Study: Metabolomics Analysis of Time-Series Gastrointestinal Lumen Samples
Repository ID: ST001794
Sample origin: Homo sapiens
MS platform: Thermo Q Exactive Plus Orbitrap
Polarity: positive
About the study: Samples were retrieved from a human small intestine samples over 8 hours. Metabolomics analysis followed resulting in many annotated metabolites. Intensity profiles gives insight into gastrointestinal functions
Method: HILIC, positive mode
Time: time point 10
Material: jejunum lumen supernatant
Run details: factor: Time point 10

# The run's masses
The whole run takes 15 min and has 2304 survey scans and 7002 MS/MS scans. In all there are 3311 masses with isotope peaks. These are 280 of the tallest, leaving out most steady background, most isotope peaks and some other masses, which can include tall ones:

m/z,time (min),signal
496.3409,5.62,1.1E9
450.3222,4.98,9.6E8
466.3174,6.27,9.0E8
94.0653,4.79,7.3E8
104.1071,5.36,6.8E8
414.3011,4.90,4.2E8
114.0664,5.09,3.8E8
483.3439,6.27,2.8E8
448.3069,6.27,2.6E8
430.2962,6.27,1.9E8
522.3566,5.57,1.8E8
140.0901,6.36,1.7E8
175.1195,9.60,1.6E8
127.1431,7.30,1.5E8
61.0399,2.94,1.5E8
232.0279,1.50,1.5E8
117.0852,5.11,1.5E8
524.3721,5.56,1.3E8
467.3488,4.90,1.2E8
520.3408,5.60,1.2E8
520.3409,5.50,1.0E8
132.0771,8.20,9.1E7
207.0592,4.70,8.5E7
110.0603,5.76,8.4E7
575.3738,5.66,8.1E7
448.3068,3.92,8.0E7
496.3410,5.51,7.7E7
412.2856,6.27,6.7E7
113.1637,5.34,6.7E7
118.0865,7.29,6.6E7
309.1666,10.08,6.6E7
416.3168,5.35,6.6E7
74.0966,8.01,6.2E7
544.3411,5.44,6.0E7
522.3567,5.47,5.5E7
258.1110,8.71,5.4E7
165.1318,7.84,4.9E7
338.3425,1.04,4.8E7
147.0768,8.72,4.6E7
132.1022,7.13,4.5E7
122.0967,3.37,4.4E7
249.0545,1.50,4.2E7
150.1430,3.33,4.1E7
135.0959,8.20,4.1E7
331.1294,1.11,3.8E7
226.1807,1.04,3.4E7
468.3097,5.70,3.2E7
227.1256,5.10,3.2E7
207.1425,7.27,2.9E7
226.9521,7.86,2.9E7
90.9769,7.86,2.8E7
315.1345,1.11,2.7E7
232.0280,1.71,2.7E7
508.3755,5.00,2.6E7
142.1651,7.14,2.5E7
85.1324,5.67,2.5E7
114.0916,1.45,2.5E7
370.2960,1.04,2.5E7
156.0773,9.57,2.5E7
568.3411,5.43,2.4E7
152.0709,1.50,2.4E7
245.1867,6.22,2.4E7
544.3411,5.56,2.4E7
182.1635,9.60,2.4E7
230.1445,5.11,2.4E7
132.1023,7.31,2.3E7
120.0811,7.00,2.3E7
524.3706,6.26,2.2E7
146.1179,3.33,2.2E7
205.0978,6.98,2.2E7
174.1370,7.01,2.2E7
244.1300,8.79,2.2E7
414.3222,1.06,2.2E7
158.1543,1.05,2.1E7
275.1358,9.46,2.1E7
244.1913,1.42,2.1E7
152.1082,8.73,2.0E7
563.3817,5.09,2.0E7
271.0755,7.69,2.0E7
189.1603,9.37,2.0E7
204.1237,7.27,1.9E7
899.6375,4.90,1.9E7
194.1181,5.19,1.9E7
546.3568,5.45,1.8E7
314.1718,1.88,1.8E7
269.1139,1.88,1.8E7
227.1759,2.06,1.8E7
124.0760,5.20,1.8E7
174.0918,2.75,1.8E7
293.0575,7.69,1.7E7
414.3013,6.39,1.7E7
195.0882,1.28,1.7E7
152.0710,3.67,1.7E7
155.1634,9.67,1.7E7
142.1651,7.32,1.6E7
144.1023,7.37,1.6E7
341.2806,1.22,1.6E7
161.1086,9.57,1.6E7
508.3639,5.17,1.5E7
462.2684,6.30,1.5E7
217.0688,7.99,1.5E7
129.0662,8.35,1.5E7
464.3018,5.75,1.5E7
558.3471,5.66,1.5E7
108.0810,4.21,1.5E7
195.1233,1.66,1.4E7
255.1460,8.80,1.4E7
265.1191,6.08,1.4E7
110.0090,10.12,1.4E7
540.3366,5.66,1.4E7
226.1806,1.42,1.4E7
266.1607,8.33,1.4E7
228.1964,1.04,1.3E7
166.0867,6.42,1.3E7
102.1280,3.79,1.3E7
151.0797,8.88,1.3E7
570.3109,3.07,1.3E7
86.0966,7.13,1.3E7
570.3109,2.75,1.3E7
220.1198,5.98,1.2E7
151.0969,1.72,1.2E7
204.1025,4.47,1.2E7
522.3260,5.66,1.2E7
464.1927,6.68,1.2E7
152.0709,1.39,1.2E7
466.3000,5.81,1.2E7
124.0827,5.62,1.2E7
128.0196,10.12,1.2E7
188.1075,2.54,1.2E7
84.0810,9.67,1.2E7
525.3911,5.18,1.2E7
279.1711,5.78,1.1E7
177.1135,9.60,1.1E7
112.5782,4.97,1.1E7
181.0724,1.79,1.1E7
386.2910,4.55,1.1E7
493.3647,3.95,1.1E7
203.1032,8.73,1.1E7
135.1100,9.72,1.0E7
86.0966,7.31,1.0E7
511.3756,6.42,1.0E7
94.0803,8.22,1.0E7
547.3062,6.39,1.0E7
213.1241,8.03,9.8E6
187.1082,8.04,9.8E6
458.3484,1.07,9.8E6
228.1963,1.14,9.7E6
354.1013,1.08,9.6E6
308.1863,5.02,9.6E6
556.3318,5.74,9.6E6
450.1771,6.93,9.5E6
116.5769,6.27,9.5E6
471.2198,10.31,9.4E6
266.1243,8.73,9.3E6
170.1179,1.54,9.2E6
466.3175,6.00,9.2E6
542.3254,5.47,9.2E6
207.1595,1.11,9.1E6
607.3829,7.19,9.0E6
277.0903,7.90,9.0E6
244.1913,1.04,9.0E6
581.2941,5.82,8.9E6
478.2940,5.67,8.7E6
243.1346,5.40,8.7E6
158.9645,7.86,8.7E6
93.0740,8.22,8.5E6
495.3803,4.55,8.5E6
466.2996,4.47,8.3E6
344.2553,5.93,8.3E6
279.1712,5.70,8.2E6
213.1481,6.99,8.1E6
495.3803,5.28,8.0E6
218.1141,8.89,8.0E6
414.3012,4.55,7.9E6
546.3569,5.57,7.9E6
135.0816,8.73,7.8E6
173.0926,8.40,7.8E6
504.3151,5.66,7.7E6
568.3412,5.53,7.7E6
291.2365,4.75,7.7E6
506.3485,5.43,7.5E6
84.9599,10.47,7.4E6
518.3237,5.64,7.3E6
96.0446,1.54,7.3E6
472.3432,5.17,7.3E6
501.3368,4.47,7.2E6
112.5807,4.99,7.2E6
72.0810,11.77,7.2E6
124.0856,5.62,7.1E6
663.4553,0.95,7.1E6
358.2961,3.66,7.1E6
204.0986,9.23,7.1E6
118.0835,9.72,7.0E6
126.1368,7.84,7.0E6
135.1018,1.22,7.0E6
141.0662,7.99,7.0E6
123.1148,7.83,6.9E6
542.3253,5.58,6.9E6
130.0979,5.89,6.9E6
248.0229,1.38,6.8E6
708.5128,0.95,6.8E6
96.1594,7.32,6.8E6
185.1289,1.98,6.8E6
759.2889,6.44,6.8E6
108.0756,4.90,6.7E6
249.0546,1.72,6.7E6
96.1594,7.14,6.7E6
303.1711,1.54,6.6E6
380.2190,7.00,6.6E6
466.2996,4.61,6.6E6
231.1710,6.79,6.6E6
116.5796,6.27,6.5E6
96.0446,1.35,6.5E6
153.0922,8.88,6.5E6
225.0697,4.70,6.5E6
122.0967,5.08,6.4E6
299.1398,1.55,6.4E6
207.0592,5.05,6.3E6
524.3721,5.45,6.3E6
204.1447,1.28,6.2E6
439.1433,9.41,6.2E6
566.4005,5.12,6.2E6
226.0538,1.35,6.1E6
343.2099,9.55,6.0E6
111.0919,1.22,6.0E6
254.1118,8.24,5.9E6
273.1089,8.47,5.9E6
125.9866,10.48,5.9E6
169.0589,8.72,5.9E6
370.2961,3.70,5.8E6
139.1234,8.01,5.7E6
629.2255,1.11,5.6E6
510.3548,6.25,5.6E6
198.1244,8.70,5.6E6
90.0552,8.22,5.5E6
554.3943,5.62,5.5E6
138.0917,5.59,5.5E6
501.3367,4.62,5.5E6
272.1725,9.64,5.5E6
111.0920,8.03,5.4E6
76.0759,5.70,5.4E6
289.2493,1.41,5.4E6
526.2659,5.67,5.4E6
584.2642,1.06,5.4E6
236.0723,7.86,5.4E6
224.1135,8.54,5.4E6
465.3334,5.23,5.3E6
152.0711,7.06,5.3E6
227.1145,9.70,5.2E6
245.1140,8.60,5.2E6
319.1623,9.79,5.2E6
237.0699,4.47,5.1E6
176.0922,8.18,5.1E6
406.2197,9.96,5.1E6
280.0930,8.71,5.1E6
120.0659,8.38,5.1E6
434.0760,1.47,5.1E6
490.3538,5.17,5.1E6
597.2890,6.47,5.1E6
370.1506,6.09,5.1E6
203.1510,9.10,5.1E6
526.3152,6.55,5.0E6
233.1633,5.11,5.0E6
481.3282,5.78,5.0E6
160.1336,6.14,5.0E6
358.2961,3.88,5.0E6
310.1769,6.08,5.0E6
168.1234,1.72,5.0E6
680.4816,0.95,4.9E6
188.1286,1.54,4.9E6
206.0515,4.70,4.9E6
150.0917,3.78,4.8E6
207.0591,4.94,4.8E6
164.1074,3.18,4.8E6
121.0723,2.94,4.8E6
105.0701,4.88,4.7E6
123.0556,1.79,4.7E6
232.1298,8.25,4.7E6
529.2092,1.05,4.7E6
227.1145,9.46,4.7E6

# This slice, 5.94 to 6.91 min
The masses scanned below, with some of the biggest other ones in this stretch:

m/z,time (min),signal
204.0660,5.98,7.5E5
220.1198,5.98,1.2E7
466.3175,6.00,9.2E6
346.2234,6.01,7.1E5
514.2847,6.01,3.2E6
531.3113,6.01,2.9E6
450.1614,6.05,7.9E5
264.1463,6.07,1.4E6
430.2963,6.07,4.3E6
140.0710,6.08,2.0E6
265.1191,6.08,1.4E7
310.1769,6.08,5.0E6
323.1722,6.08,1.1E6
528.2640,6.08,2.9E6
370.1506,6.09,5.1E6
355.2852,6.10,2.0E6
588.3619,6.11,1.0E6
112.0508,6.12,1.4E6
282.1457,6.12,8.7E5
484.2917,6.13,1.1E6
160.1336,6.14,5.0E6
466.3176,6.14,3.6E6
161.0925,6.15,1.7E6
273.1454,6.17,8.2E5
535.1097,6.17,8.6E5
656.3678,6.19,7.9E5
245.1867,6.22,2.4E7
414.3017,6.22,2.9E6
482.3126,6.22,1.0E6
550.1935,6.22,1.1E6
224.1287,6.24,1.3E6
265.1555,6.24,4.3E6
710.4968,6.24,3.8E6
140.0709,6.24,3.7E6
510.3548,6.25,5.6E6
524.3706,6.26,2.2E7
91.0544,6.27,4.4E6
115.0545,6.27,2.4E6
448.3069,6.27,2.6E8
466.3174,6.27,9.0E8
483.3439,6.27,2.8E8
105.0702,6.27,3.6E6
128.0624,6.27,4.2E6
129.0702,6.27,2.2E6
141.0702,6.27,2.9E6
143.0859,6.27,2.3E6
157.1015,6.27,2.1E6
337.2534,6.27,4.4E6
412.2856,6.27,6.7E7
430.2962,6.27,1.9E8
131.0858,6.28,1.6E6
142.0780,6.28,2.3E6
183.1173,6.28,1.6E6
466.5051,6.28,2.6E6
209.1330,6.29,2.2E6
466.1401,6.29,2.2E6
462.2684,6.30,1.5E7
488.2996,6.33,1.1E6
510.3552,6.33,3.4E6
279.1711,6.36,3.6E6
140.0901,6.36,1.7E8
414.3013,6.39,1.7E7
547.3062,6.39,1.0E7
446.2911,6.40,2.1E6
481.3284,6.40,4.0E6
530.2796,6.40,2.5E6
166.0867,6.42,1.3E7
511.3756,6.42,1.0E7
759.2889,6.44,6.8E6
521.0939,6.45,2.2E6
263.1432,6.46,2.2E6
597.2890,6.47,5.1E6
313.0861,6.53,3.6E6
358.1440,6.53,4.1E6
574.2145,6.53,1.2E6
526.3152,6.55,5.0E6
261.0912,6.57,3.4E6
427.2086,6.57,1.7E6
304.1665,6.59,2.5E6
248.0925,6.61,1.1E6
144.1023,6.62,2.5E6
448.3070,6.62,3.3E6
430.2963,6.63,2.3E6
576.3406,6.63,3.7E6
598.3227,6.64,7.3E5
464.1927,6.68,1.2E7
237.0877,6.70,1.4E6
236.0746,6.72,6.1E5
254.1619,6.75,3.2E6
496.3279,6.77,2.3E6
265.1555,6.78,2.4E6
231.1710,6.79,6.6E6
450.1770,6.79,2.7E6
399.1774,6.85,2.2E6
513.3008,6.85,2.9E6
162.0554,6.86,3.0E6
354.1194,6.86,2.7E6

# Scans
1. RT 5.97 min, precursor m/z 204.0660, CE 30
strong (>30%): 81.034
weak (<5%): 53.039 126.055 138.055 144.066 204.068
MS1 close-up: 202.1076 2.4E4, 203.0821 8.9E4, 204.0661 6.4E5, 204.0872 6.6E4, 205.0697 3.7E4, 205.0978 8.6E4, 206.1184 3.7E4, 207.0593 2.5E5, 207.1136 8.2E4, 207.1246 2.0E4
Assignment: Level 4: C11H10NO3+.
Peak formulas, by exact mass:
  81.034 C5H5O+ (C6H5NO2 lost)
  138.055 C7H8NO2+ (C4H2O lost)
  204.068 C11H10NO3+ (precursor)

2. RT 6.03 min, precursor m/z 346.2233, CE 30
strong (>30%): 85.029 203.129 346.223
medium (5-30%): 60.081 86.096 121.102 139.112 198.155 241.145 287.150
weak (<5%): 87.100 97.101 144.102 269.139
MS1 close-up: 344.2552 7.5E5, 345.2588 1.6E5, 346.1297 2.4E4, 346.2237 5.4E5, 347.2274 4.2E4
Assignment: Lipid: CAR 10:1;O2 (C17H31NO6, [M+H]+). Only the carbons, unsaturation and extra oxygens of the chain are known.
Peak formulas, by exact mass:
  60.081 C3H10N+
  85.029 C4H5O2+
  86.096 C5H12N+
  121.102 C9H13+
  139.112 C9H15O+
  203.129 C10H19O4+ (C7H13NO2 lost)
  241.145 C13H21O4+ (C4H11NO2 lost)
  269.139 C14H21O5+
  287.150 C14H23O6+ (C3H9N lost)
  346.223 C17H32NO6+ (precursor)

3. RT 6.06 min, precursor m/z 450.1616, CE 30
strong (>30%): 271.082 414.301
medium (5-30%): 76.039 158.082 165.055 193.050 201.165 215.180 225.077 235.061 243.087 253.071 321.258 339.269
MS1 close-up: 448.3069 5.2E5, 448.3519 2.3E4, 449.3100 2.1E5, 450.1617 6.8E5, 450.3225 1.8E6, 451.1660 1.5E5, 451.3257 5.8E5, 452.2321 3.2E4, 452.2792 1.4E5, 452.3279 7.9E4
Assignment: Fragments with one fitting formula: 158.082 C7H12NO3+, 76.039 C2H6NO2+. The spectrum may be mixed.

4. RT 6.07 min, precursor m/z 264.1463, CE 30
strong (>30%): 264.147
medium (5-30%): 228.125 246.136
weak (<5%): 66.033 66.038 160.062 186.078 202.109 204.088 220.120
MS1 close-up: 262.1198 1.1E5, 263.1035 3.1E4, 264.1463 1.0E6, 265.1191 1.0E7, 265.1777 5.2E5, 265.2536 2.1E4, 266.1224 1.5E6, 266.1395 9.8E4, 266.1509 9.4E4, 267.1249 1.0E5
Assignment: C12H18N5O2+ fits the precursor's mass; [M+H]+ of C12H17N5O2. Structure not assigned.
Peak formulas, by exact mass:
  66.033 C4H4N+ (C8H14N4O2 lost)
  160.062 C7H6N5+ (C5H12O2 lost)
  186.078 C9H8N5+
  202.109 C10H12N5+ (C2H6O2 lost)
  204.088 C9H10N5O+ (C3H8O lost)
  220.120 C10H14N5O+ (C2H4O lost)
  228.125 C12H14N5+ (2 H2O lost)
  246.136 C12H16N5O+ (H2O lost)
  264.147 C12H18N5O2+ (precursor)

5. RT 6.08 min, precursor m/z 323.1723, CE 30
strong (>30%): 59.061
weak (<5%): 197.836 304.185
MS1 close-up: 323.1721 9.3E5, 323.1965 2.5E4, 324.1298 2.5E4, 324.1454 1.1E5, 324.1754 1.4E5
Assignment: The ion is C15H23N4O4+. Another ion of the same compound would help confirm this.
Peak formulas, by exact mass:
  59.061 C2H7N2+

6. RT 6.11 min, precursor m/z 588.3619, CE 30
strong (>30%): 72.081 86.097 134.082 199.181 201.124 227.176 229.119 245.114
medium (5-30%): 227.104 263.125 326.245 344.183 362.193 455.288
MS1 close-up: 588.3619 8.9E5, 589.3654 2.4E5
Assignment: Ion C27H50N5O9+, likely [M+H]+ of C27H49N5O9; structure open. Class: Polypeptides.
Peak formulas, by exact mass:
  72.081 C4H10N+
  86.097 C5H12N+
  134.082 C5H12NO3+
  199.181 C11H23N2O+
  201.124 C9H17N2O3+
  227.104 C10H15N2O4+
  227.176 C12H23N2O2+
  229.119 C10H17N2O4+
  245.114 C10H17N2O5+
  263.125 C10H19N2O6+
  326.245 C17H32N3O3+
  344.183 C15H26N3O6+
  362.193 C15H28N3O7+
  455.288 C22H39N4O6+ (C5H11NO3 lost)

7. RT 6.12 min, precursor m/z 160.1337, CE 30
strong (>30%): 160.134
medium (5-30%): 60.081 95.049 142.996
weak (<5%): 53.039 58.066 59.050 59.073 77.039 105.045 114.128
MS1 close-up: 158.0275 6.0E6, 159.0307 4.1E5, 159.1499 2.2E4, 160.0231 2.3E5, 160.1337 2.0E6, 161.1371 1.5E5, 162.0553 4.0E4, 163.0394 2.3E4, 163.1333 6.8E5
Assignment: The ion is C8H18NO2+.
Peak formulas, by exact mass:
  53.039 C4H5+
  58.066 C3H8N+ (C5H10O2 lost)
  59.050 C3H7O+ (C5H11NO lost)
  60.081 C3H10N+ (C5H8O2 lost)
  77.039 C6H5+
  114.128 C7H16N+ (CH2O2 lost)
  160.134 C8H18NO2+ (precursor)

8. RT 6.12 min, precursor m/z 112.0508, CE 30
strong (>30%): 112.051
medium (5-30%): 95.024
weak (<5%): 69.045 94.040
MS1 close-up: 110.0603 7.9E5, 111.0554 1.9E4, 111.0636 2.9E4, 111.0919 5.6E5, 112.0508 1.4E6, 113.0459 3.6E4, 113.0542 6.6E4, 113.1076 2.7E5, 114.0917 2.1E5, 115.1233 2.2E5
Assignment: [M+H]+ of C4H5N3O, probably Cytosine, N=c1ccnc(O)[nH]1. Class: Diazines.
Peak formulas, by exact mass:
  69.045 C3H5N2+ (HNCO lost)
  94.040 C4H4N3+ (H2O lost)
  95.024 C4H3N2O+ (NH3 lost)
  112.051 C4H6N3O+ (precursor)
Chance of each structure for C4H5N3O [M+H]+:
  Cytosine, N=c1ccnc(O)[nH]1: 0.75
  something else: 0.25

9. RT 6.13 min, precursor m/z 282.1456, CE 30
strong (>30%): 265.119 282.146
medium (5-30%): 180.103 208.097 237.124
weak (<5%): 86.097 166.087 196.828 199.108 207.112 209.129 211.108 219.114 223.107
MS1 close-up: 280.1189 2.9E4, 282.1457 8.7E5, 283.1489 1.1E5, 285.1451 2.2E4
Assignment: The ion is C13H20N3O4+.
Peak formulas, by exact mass:
  180.103 C10H14NO2+ (C3H6N2O2 lost)
  208.097 C11H14NO3+ (C2H6N2O lost)
  211.108 C10H15N2O3+ (C3H5NO lost)
  237.124 C12H17N2O3+ (CH3NO lost)
  265.119 C13H17N2O4+ (NH3 lost)
  282.146 C13H20N3O4+ (precursor)

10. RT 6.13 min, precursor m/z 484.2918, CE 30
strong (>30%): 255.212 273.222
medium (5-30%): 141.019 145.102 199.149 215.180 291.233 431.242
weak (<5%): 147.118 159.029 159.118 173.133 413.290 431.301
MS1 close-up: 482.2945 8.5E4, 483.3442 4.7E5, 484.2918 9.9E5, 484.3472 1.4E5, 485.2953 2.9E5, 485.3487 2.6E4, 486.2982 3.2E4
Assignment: The ion is C25H42NO8+. Class: Steroids and steroid derivatives.
Peak formulas, by exact mass:
  141.019 C6H5O4+
  145.102 C11H13+
  147.118 C11H15+
  159.029 C6H7O5+
  159.118 C12H15+
  173.133 C13H17+
  199.149 C15H19+
  215.180 C16H23+
  255.212 C19H27+
  273.222 C19H29O+
  291.233 C19H31O2+ (C6H11NO6 lost)

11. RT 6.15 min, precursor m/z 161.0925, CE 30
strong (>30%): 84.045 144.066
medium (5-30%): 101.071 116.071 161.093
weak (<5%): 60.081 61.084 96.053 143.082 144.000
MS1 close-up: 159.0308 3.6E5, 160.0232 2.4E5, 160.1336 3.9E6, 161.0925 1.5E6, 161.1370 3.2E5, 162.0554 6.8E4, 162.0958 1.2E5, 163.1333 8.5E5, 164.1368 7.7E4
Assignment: The ion is C6H13N2O3+.
Peak formulas, by exact mass:
  84.045 C4H6NO+ (C2H7NO2 lost)
  101.071 C4H9N2O+ (C2H4O2 lost)
  116.071 C5H10NO2+ (CH3NO lost)
  144.066 C6H10NO3+ (NH3 lost)
  161.093 C6H13N2O3+ (precursor)

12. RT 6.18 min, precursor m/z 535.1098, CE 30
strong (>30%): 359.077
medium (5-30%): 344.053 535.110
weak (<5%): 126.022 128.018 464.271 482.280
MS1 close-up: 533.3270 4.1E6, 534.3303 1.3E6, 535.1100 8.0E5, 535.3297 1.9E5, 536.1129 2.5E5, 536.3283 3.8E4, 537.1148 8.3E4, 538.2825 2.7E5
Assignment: Ion C24H23O14+, likely [M+H]+ of C24H22O14; structure open.
Peak formulas, by exact mass:
  344.053 C17H12O8+•
  359.077 C18H15O8+ (C6H8O6 lost)
  535.110 C24H23O14+ (precursor)
Chance of each structure for C24H22O14 [M+H]+:
  COc1cc(-c2oc3cc4c(c(O)c3c(=O)c2OC)OCO4)ccc1OC1OC(C(=O)O)C(O)C(O)C1O: 0.25
  something else: 0.75

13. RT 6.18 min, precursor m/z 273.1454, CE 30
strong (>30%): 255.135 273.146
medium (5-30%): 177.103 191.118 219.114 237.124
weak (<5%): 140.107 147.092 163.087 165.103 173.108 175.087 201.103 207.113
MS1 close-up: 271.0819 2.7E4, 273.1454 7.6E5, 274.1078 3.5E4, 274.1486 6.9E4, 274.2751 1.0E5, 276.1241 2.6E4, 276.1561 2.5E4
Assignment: Ion C12H21N2O5+, likely [M+H]+ of C12H20N2O5; structure open. Class: Diazines.
Peak formulas, by exact mass:
  147.092 C9H11N2+
  163.087 C9H11N2O+
  165.103 C9H13N2O+ (C3H8O4 lost)
  175.087 C10H11N2O+
  177.103 C10H13N2O+
  191.118 C11H15N2O+
  201.103 C12H13N2O+
  207.113 C11H15N2O2+
  219.114 C12H15N2O2+ (3 H2O lost)
  237.124 C12H17N2O3+ (2 H2O lost)
  255.135 C12H19N2O4+ (H2O lost)
  273.146 C12H21N2O5+ (precursor)
Chance of each structure for C12H20N2O5 [M+H]+:
  4-[5-(3,4-dihydroxybutyl)pyrazin-2-yl]butane-1,2,3-triol, OCC(O)CCc1cnc(CC(O)C(O)CO)cn1: 0.22
  1-[6-(4-hydroxybutyl)pyrazin-2-yl]butane-1,2,3,4-tetrol, OCCCCc1cncc(C(O)C(O)C(O)CO)n1: 0.06
  4-[6-(2,3-dihydroxybutyl)pyrazin-2-yl]butane-1,2,3-triol, CC(O)C(O)Cc1cncc(CC(O)C(O)CO)n1: 0.04
  4-[5-(2,3-dihydroxybutyl)pyrazin-2-yl]butane-1,2,3-triol, CC(O)C(O)Cc1cnc(CC(O)C(O)CO)cn1: 0.03
  something else: 0.65

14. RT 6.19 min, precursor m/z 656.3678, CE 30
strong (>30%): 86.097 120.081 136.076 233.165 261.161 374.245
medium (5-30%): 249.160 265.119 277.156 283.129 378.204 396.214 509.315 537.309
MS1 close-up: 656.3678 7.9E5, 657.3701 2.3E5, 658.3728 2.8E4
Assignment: Ion C34H50N5O8+, likely [M+H]+ of C34H49N5O8; structure open.
Peak formulas, by exact mass:
  86.097 C5H12N+
  120.081 C8H10N+
  136.076 C8H10NO+
  233.165 C14H21N2O+
  249.160 C14H21N2O2+
  261.161 C15H21N2O2+
  265.119 C13H17N2O4+
  277.156 C15H21N2O3+
  283.129 C13H19N2O5+
  374.245 C21H32N3O3+
  378.204 C19H28N3O5+
  396.214 C19H30N3O6+
  509.315 C29H41N4O4+ (C5H9NO4 lost)
  537.309 C30H41N4O5+ (C4H9NO3 lost)
Chance of each structure for C34H49N5O8 [M+H]+:
  CC(C)CC(NC(=O)C(N)Cc1ccccc1)C(=O)NC(CC(C)C)C(=O)NC(Cc1ccc(O)cc1)C(=O)NC(C(=O)O)C(C)O (in silico): 0.11
  something else: 0.89

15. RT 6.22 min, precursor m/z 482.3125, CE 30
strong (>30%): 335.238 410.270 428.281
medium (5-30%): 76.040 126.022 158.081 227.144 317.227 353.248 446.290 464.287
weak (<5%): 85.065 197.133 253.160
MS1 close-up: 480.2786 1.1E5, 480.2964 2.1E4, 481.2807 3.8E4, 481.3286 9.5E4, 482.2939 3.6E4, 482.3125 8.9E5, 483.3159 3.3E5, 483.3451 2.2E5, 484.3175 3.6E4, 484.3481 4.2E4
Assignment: Ion C26H44NO7+, likely [M+H]+ of C26H43NO7; structure open. Class: Steroids and steroid derivatives.
Peak formulas, by exact mass:
  76.040 C2H6NO2+
  158.081 C7H12NO3+
  227.144 C16H19O+
  317.227 C24H29+
  335.238 C24H31O+
  353.248 C24H33O2+
  410.270 C26H36NO3+
  428.281 C26H38NO4+ (3 H2O lost)

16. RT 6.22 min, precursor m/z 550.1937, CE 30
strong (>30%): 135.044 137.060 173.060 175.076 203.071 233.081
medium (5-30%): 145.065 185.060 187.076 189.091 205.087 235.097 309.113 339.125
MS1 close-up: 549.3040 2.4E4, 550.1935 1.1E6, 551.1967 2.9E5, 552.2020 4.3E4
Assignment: Ion C26H32NO12+, likely [M+NH4]+ of C26H28O12; structure open.
Peak formulas, by exact mass:
  135.044 C8H7O2+
  137.060 C8H9O2+
  145.065 C10H9O+
  173.060 C11H9O2+
  175.076 C11H11O2+
  185.060 C12H9O2+
  187.076 C12H11O2+
  189.091 C12H13O2+
  203.071 C12H11O3+
  205.087 C12H13O3+
  233.081 C13H13O4+
  235.097 C13H15O4+
  309.113 C19H17O4+

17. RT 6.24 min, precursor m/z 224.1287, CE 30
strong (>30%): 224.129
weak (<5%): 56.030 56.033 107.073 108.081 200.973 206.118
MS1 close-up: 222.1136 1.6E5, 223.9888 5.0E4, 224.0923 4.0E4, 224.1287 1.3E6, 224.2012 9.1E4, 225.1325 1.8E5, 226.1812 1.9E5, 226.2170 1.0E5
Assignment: Tentative composition C12H18NO3+.
Peak formulas, by exact mass:
  107.073 C7H9N+•
  108.081 C7H10N+ (C5H8O3 lost)
  206.118 C12H16NO2+ (H2O lost)
  224.129 C12H18NO3+ (precursor)

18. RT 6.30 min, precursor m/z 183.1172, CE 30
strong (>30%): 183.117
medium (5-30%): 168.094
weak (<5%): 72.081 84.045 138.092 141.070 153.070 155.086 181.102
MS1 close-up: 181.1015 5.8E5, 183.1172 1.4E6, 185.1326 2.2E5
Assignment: The ion is C14H15+.
Peak formulas, by exact mass:
  141.070 C11H9+ (C3H6 lost)
  153.070 C12H9+ (C2H6 lost)
  155.086 C12H11+ (C2H4 lost)
  168.094 C13H12+•
  183.117 C14H15+ (precursor)

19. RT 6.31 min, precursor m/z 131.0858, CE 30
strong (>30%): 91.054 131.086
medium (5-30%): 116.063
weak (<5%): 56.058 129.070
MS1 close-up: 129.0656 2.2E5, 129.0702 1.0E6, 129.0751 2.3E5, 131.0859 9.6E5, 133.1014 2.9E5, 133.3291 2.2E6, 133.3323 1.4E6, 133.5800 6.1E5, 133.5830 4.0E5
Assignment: The ion is C10H11+.
Peak formulas, by exact mass:
  91.054 C7H7+ (C3H4 lost)
  116.063 C9H8+•
  131.086 C10H11+ (precursor)

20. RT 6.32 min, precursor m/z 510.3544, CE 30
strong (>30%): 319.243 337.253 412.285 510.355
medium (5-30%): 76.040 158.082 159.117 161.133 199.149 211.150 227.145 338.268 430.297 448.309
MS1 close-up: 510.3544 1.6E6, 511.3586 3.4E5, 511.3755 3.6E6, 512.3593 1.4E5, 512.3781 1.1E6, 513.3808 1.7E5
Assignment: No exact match. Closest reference: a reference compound, CC(=O)NNC1CC2C(C(O)CC3CC(O)CCC32C)C2CCC(C(C)CCC(=O)NCC(=O)O)C12C ([M+H]+ 522.3538), shifted by -12.0000 (-C). So [M+H]+ of C27H47N3O6. The link is tentative.
Peak formulas, by exact mass:
  76.040 C2H6NO2+
  158.082 C7H12NO3+
  159.117 C12H15+
  161.133 C12H17+
  199.149 C15H19+
  319.243 C24H31+
  337.253 C24H33O+
  412.285 C26H38NO3+
  430.297 C26H40NO4+
  510.355 C27H48N3O6+ (precursor)

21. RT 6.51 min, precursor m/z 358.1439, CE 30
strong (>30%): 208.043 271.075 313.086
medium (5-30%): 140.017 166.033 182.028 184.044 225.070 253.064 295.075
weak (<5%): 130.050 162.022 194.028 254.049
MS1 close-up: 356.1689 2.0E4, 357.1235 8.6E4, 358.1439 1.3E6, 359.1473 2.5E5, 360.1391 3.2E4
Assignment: Tentative composition C15H24N3O5S+. Class: Carboxylic acids and derivatives.
Peak formulas, by exact mass:
  140.017 C6H6NOS+
  166.033 C8H8NOS+ (C7H16N2O4 lost)
  182.028 C8H8NO2S+ (C7H16N2O3 lost)
  184.044 C8H10NO2S+ (C7H14N2O3 lost)
  194.028 C9H8NO2S+ (C6H16N2O3 lost)
  208.043 C10H10NO2S+ (C5H14N2O3 lost)
  225.070 C10H13N2O2S+ (C5H11NO3 lost)
  253.064 C11H13N2O3S+ (C4H11NO2 lost)
  254.049 C11H12NO4S+ (C4H12N2O lost)
  271.075 C11H15N2O4S+ (C4H9NO lost)
  295.075 C13H15N2O4S+
  313.086 C13H17N2O5S+ (C2H7N lost)
Chance of each structure for C15H20N2O5S [M+NH4]+:
  CCOC(=O)C(CSc1cc(NC(C)=O)ccc1O)NC(C)=O (in silico): 0.11
  something else: 0.89

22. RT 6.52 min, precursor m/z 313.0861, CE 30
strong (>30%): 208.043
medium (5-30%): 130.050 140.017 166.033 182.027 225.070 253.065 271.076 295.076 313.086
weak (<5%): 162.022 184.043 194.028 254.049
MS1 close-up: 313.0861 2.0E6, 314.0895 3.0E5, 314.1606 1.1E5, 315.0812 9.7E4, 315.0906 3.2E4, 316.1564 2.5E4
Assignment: Elutes with scan 21, whose fragments include this mass, so it may be a piece broken off in the ion source. Without that clue: The ion is C13H17N2O5S+. Class: Carboxylic acids and derivatives.
Peak formulas, by exact mass:
  130.050 C5H8NO3+ (C8H9NO2S lost)
  140.017 C6H6NOS+ (C7H11NO4 lost)
  166.033 C8H8NOS+ (C5H9NO4 lost)
  182.027 C8H8NO2S+ (C5H9NO3 lost)
  184.043 C8H10NO2S+ (C5H7NO3 lost)
  194.028 C9H8NO2S+ (C4H9NO3 lost)
  208.043 C10H10NO2S+ (C3H7NO3 lost)
  225.070 C10H13N2O2S+ (C3H4O3 lost)
  253.065 C11H13N2O3S+ (C2H4O2 lost)
  254.049 C11H12NO4S+ (C2H5NO lost)
  271.076 C11H15N2O4S+ (C2H2O lost)
  295.076 C13H15N2O4S+ (H2O lost)
  313.086 C13H17N2O5S+ (precursor)

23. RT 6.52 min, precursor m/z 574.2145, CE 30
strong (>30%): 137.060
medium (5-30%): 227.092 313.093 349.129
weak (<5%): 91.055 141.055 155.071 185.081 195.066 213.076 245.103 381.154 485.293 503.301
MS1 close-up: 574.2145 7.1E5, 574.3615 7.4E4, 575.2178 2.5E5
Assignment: Ion C25H36NO14+, likely [M+NH4]+ of C25H32O14; structure open.
Peak formulas, by exact mass:
  137.060 C8H9O2+
  227.092 C11H15O5+
  313.093 C14H17O8+
  349.129 C18H21O7+

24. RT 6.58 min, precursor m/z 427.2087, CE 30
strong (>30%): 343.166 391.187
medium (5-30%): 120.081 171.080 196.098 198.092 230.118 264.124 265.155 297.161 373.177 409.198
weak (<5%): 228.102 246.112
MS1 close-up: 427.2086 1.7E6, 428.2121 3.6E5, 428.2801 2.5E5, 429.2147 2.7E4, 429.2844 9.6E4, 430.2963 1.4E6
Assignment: Ion C20H31N2O8+, likely [M+H]+ of C20H30N2O8; structure open. Class: Carboxylic acids and derivatives.
Peak formulas, by exact mass:
  120.081 C8H10N+
  171.080 C12H11O+
  196.098 C10H14NO3+
  198.092 C13H12NO+
  228.102 C14H14NO2+
  230.118 C14H16NO2+ (C6H15NO6 lost)
  246.112 C14H16NO3+ (C6H15NO5 lost)
  264.124 C14H18NO4+ (C6H13NO4 lost)
  265.155 C14H21N2O3+ (C6H10O5 lost)
  297.161 C18H21N2O2+
  343.166 C19H23N2O4+
  373.177 C20H25N2O5+ (3 H2O lost)
  391.187 C20H27N2O6+ (2 H2O lost)
  409.198 C20H29N2O7+ (H2O lost)
Chance of each structure for C20H30N2O8 [M+H]+:
  CC(C)C(NC(=O)C(Cc1ccccc1)NCC(=O)C(O)C(O)C(O)CO)C(=O)O (in silico): 0.13
  something else: 0.87

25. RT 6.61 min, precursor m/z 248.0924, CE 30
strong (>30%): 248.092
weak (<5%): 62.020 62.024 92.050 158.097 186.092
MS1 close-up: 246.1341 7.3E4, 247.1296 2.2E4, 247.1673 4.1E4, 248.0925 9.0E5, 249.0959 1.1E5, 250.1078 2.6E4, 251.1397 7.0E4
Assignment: Best formula C13H13NO4 as [M+H]+; not identified further.
Peak formulas, by exact mass:
  62.024 CH4NO2+ (C12H10O2 lost)
  92.050 C6H6N+ (C7H8O4 lost)
  158.097 C11H12N+ (C2H2O4 lost)
  186.092 C12H12NO+ (CH2O3 lost)
  248.092 C13H14NO4+ (precursor)

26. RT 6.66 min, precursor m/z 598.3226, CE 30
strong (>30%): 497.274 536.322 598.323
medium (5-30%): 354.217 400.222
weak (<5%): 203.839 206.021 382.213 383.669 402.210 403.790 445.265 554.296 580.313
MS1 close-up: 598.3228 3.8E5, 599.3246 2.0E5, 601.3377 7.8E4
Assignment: Ion C29H45N5NaO7+, likely [M+Na]+ of C29H45N5O7; structure open. Class: Polypeptides.
Peak formulas, by exact mass:
  354.217 C19H29N3NaO2+
  400.222 C20H31N3NaO4+ (C9H14N2O3 lost)
  497.274 C25H38N4NaO5+ (C4H7NO2 lost)
  536.322 C28H43N5NaO4+ (CH2O3 lost)
  554.296 C27H41N5NaO6+ (C2H4O lost)
  580.313 C29H43N5NaO6+ (H2O lost)
  598.323 C29H45N5NaO7+ (precursor)

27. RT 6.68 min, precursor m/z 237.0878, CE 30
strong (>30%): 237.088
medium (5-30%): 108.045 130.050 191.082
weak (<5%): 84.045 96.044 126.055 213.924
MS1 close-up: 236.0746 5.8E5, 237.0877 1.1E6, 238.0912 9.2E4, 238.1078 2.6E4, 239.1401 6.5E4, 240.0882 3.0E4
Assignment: Ion C11H13N2O4+, likely [M+H]+ of C11H12N2O4; structure open. Class: Carboxylic acids and derivatives.
Peak formulas, by exact mass:
  84.045 C4H6NO+ (C7H7NO3 lost)
  96.044 C5H6NO+ (C6H7NO3 lost)
  108.045 C6H6NO+ (C5H7NO3 lost)
  126.055 C6H8NO2+ (C5H5NO2 lost)
  130.050 C5H8NO3+ (C6H5NO lost)
  191.082 C10H11N2O2+ (CH2O2 lost)
  237.088 C11H13N2O4+ (precursor)

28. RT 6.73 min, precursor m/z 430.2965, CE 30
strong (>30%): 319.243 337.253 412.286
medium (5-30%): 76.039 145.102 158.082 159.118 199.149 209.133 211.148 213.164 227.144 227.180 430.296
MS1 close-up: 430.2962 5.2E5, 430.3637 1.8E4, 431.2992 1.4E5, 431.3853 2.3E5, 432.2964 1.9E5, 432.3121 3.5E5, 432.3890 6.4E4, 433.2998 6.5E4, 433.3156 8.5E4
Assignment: The ion is C26H40NO4+. Class: Steroids and steroid derivatives.
Peak formulas, by exact mass:
  76.039 C2H6NO2+
  145.102 C11H13+
  158.082 C7H12NO3+
  159.118 C12H15+
  199.149 C15H19+
  209.133 C16H17+
  211.148 C16H19+
  213.164 C16H21+
  227.144 C16H19O+
  227.180 C17H23+
  319.243 C24H31+
  337.253 C24H33O+ (C2H7NO3 lost)
  412.286 C26H38NO3+ (H2O lost)
  430.296 C26H40NO4+ (precursor)

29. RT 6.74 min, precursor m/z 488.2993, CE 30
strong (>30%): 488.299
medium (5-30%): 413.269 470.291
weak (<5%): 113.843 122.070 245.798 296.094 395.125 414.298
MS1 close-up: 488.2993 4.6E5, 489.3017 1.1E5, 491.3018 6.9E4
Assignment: [M+Na]+ of C26H43NO6: glycocholic acid, CC(CCC(=O)NCC(=O)O)C1CCC2C3C(O)CC4CC(O)CCC4(C)C3CC(O)C12C, or an isomer much like it. Class: Steroids and steroid derivatives.
Peak formulas, by exact mass:
  413.269 C26H37O4+
  414.298 C24H41NNaO3+ (C2H2O3 lost)
  488.299 C26H43NNaO6+ (precursor)
Chance of each structure for C26H43NO6 [M+Na]+:
  glycocholic acid, CC(CCC(=O)NCC(=O)O)C1CCC2C3C(O)CC4CC(O)CCC4(C)C3CC(O)C12C: 0.35
  glycohyocholic acid, CC(CCC(=O)NCC(=O)O)C1CCC2C3C(O)C(O)C4CC(O)CCC4(C)C3CCC12C: 0.08
  CC(CCC(=O)NCC(=O)O)C1CCC2C3CC(O)C4CC(O)CCC4(C)C3CC(O)C12C: 0.07
  CC(CCC(=O)NCC(=O)O)C1CCC2C3(O)CCC4CC(O)CCC4(C)C3CC(O)C12C: 0.05
  something else: 0.45

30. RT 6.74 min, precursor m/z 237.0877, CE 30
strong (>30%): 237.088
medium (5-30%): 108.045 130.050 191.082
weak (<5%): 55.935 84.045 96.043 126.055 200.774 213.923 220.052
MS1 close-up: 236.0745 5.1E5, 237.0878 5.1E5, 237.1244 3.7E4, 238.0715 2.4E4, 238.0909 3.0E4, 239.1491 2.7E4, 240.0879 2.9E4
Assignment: Ion C11H13N2O4+, likely [M+H]+ of C11H12N2O4; structure open. Class: Carboxylic acids and derivatives.
Peak formulas, by exact mass:
  84.045 C4H6NO+ (C7H7NO3 lost)
  108.045 C6H6NO+ (C5H7NO3 lost)
  126.055 C6H8NO2+ (C5H5NO2 lost)
  130.050 C5H8NO3+ (C6H5NO lost)
  191.082 C10H11N2O2+ (CH2O2 lost)
  237.088 C11H13N2O4+ (precursor)

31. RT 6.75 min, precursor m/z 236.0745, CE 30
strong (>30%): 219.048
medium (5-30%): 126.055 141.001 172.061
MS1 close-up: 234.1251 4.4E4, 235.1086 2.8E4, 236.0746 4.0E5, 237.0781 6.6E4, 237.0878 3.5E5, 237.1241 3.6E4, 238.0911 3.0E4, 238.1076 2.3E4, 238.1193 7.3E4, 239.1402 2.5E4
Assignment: [M+NH4]+ of C12H10O2S: Diphenylsulfone, O=S(=O)(c1ccccc1)c1ccccc1.
Peak formulas, by exact mass:
  141.001 C6H5O2S+ from *S(=O)(=O)c1ccccc1
  219.048 C12H11O2S+ (NH3 lost)
Chance of each structure for C12H10O2S [M+NH4]+:
  Diphenylsulfone, O=S(=O)(c1ccccc1)c1ccccc1: 0.95
  something else: 0.05

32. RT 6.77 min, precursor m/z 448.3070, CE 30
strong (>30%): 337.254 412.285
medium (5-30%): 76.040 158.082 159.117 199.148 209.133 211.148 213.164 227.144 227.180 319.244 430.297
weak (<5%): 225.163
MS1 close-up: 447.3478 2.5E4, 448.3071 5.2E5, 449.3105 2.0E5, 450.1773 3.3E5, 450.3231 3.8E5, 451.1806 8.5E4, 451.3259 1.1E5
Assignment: [M+H-H2O]+ of glycocholic acid (C26H43NO6); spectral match. CC(CCC(=O)NCC(=O)O)C1CCC2C3C(O)CC4CC(O)CCC4(C)C3CC(O)C12C Stereochemistry is not determined. Compound class: Lipids and lipid-like molecules / Steroids and steroid derivatives.
Peak formulas, by exact mass:
  76.040 C2H6NO2+
  158.082 C7H12NO3+ from *C(C)CCC(=O)NCC(=O)O
  159.117 C12H15+
  199.148 C15H19+
  209.133 C16H17+
  211.148 C16H19+
  213.164 C16H21+
  227.144 C16H19O+
  227.180 C17H23+
  319.244 C24H31+
  337.254 C24H33O+
  412.285 C26H38NO3+ (2 H2O lost)
  430.297 C26H40NO4+ (H2O lost)

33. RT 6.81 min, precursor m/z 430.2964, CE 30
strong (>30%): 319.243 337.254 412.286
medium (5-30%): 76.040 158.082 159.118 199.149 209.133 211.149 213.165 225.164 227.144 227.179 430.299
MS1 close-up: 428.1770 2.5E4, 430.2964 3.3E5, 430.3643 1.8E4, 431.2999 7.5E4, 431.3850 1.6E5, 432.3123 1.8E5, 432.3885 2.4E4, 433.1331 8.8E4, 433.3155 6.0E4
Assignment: The ion is C26H40NO4+. Class: Steroids and steroid derivatives.
Peak formulas, by exact mass:
  76.040 C2H6NO2+
  158.082 C7H12NO3+
  159.118 C12H15+
  199.149 C15H19+
  209.133 C16H17+
  211.149 C16H19+
  213.165 C16H21+
  225.164 C17H21+
  227.144 C16H19O+
  227.179 C17H23+
  319.243 C24H31+
  337.254 C24H33O+ (C2H7NO3 lost)
  412.286 C26H38NO3+ (H2O lost)
  430.299 C26H40NO4+ (precursor)

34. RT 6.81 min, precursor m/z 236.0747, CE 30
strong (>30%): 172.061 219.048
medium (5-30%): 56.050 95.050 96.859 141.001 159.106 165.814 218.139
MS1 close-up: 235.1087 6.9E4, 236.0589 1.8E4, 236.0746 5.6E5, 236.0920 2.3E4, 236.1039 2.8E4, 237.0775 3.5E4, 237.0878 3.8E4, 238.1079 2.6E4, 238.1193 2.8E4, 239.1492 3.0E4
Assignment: [M+NH4]+ of C12H10O2S: Diphenylsulfone, O=S(=O)(c1ccccc1)c1ccccc1.
Peak formulas, by exact mass:
  95.050 C6H7O+ (C6H7NOS lost)
  141.001 C6H5O2S+ from *S(=O)(=O)c1ccccc1
  219.048 C12H11O2S+ (NH3 lost)
Chance of each structure for C12H10O2S [M+NH4]+:
  Diphenylsulfone, O=S(=O)(c1ccccc1)c1ccccc1: 0.94
  something else: 0.06

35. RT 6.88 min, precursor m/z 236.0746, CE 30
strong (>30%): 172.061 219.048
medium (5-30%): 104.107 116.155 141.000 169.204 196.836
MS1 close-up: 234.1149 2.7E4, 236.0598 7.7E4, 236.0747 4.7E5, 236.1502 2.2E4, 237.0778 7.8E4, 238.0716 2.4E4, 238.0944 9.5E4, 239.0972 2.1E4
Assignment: [M+NH4]+ of C12H10O2S: Diphenylsulfone, O=S(=O)(c1ccccc1)c1ccccc1.
Peak formulas, by exact mass:
  141.000 C6H5O2S+ from *S(=O)(=O)c1ccccc1
  219.048 C12H11O2S+ (NH3 lost)
Chance of each structure for C12H10O2S [M+NH4]+:
  Diphenylsulfone, O=S(=O)(c1ccccc1)c1ccccc1: 0.94
  something else: 0.06

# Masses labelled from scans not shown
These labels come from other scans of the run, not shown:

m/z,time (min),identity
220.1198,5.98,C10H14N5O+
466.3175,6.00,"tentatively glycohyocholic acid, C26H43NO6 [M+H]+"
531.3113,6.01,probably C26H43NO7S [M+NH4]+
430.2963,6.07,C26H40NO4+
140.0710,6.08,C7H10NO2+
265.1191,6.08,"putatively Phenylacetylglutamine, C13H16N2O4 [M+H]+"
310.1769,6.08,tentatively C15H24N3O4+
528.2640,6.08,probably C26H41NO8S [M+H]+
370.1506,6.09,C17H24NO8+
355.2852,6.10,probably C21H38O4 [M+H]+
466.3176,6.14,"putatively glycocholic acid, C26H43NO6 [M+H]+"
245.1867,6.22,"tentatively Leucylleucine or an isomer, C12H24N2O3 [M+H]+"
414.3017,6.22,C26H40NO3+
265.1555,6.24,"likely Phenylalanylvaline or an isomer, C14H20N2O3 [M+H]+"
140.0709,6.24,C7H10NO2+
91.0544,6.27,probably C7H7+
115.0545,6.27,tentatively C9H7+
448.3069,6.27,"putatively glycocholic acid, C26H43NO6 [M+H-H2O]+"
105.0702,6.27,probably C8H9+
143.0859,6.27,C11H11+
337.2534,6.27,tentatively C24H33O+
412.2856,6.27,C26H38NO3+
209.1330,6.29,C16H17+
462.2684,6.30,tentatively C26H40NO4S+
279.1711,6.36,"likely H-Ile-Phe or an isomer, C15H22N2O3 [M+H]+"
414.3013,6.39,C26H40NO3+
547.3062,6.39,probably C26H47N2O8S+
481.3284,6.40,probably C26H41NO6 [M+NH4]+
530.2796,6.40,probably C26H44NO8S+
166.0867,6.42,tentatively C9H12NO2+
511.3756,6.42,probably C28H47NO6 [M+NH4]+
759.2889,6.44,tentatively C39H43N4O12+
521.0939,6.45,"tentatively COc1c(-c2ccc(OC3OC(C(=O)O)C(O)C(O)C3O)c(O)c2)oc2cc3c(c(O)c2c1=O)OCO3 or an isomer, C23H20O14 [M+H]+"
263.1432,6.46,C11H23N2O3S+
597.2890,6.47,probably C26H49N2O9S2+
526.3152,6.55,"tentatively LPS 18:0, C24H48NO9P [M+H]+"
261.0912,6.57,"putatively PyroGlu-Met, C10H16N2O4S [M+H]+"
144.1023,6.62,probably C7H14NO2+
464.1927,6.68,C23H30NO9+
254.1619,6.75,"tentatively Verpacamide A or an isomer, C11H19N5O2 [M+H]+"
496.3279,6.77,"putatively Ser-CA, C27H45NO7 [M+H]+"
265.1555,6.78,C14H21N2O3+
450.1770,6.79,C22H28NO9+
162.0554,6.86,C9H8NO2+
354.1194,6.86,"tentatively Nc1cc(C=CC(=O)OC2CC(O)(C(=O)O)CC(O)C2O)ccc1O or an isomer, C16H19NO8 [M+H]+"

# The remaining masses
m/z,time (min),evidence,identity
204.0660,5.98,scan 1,C11H10NO3+
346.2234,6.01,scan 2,"CAR 10:1;O2, C17H31NO6 [M+H]+"
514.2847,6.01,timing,probably [M+H]+ of the molecule that gives 531.3113 (C26H43NO7S)
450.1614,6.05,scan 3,unassigned
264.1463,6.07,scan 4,probably C12H17N5O2 [M+H]+
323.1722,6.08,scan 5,probably C15H23N4O4+
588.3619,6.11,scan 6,probably C27H49N5O9 [M+H]+
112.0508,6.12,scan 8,"likely Cytosine, C4H5N3O [M+H]+"
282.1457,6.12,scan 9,C13H20N3O4+
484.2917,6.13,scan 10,C25H42NO8+
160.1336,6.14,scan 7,C8H18NO2+
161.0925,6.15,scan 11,C6H13N2O3+
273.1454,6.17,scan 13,probably C12H20N2O5 [M+H]+
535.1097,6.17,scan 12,probably C24H22O14 [M+H]+
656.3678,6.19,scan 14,probably C34H49N5O8 [M+H]+
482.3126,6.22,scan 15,probably C26H43NO7 [M+H]+
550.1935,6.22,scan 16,probably C26H28O12 [M+NH4]+
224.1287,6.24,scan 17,tentatively C12H18NO3+
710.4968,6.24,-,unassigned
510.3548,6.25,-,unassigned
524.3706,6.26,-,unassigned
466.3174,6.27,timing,probably [M+H]+ of the molecule that gives 488.2996 (glycocholic acid or an isomer)
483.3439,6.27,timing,probably [M+NH4]+ of the molecule that gives 488.2996 (glycocholic acid or an isomer)
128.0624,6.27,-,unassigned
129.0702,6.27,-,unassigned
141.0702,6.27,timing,probably an in-source fragment of the molecule that gives 183.1173 (C14H15+)
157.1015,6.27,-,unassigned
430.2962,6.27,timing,probably [M+H-2H2O]+ of the molecule that gives 448.3069 (putatively glycocholic acid)
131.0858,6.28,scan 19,C10H11+
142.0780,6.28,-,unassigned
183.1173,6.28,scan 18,C14H15+
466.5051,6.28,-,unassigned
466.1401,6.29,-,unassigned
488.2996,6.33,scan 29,"glycocholic acid or an isomer, C26H43NO6 [M+Na]+"
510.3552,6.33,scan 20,probably C27H47N3O6 [M+H]+
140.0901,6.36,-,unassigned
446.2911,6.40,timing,probably [M+H-H2O]+ of the molecule that gives 481.3284 (C26H41NO6)
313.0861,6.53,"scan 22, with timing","C13H17N2O5S+, probably an in-source fragment of the molecule that gives 358.1440 (tentatively C15H24N3O5S+)"
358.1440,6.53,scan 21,tentatively C15H24N3O5S+
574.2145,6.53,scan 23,probably C25H32O14 [M+NH4]+
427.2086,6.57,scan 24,probably C20H30N2O8 [M+H]+
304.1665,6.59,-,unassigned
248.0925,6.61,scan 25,probably C13H13NO4 [M+H]+
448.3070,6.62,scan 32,"putatively glycocholic acid, C26H43NO6 [M+H-H2O]+"
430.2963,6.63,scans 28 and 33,C26H40NO4+
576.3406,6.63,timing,probably [M+H]+ of the molecule that gives 598.3227 (C29H45N5O7)
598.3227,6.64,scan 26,probably C29H45N5O7 [M+Na]+
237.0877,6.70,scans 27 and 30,probably C11H12N2O4 [M+H]+
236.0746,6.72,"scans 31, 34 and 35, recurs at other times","Diphenylsulfone, C12H10O2S [M+NH4]+, usually a lab contaminant (perhaps background, or a peak's tail)"
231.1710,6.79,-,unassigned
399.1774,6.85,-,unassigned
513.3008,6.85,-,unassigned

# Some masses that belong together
- At 6.01 min, 2 masses probably come from one molecule, C26H43NO7S: 531.3113 [M+NH4]+ and 514.2847 [M+H]+.
- At 6.27 min, 2 masses probably come from one molecule, putatively glycocholic acid (C26H43NO6): 448.3069 [M+H-H2O]+ and 430.2962 [M+H-2H2O]+.
- At 6.33 min, 3 masses probably come from one molecule, glycocholic acid or an isomer (C26H43NO6): 488.2996 [M+Na]+, 466.3174 [M+H]+ and 483.3439 [M+NH4]+.
- At 6.40 min, 2 masses probably come from one molecule, C26H41NO6: 481.3284 [M+NH4]+ and 446.2911 [M+H-H2O]+.
- At 6.64 min, 2 masses probably come from one molecule, C29H45N5O7: 598.3227 [M+Na]+ and 576.3406 [M+H]+.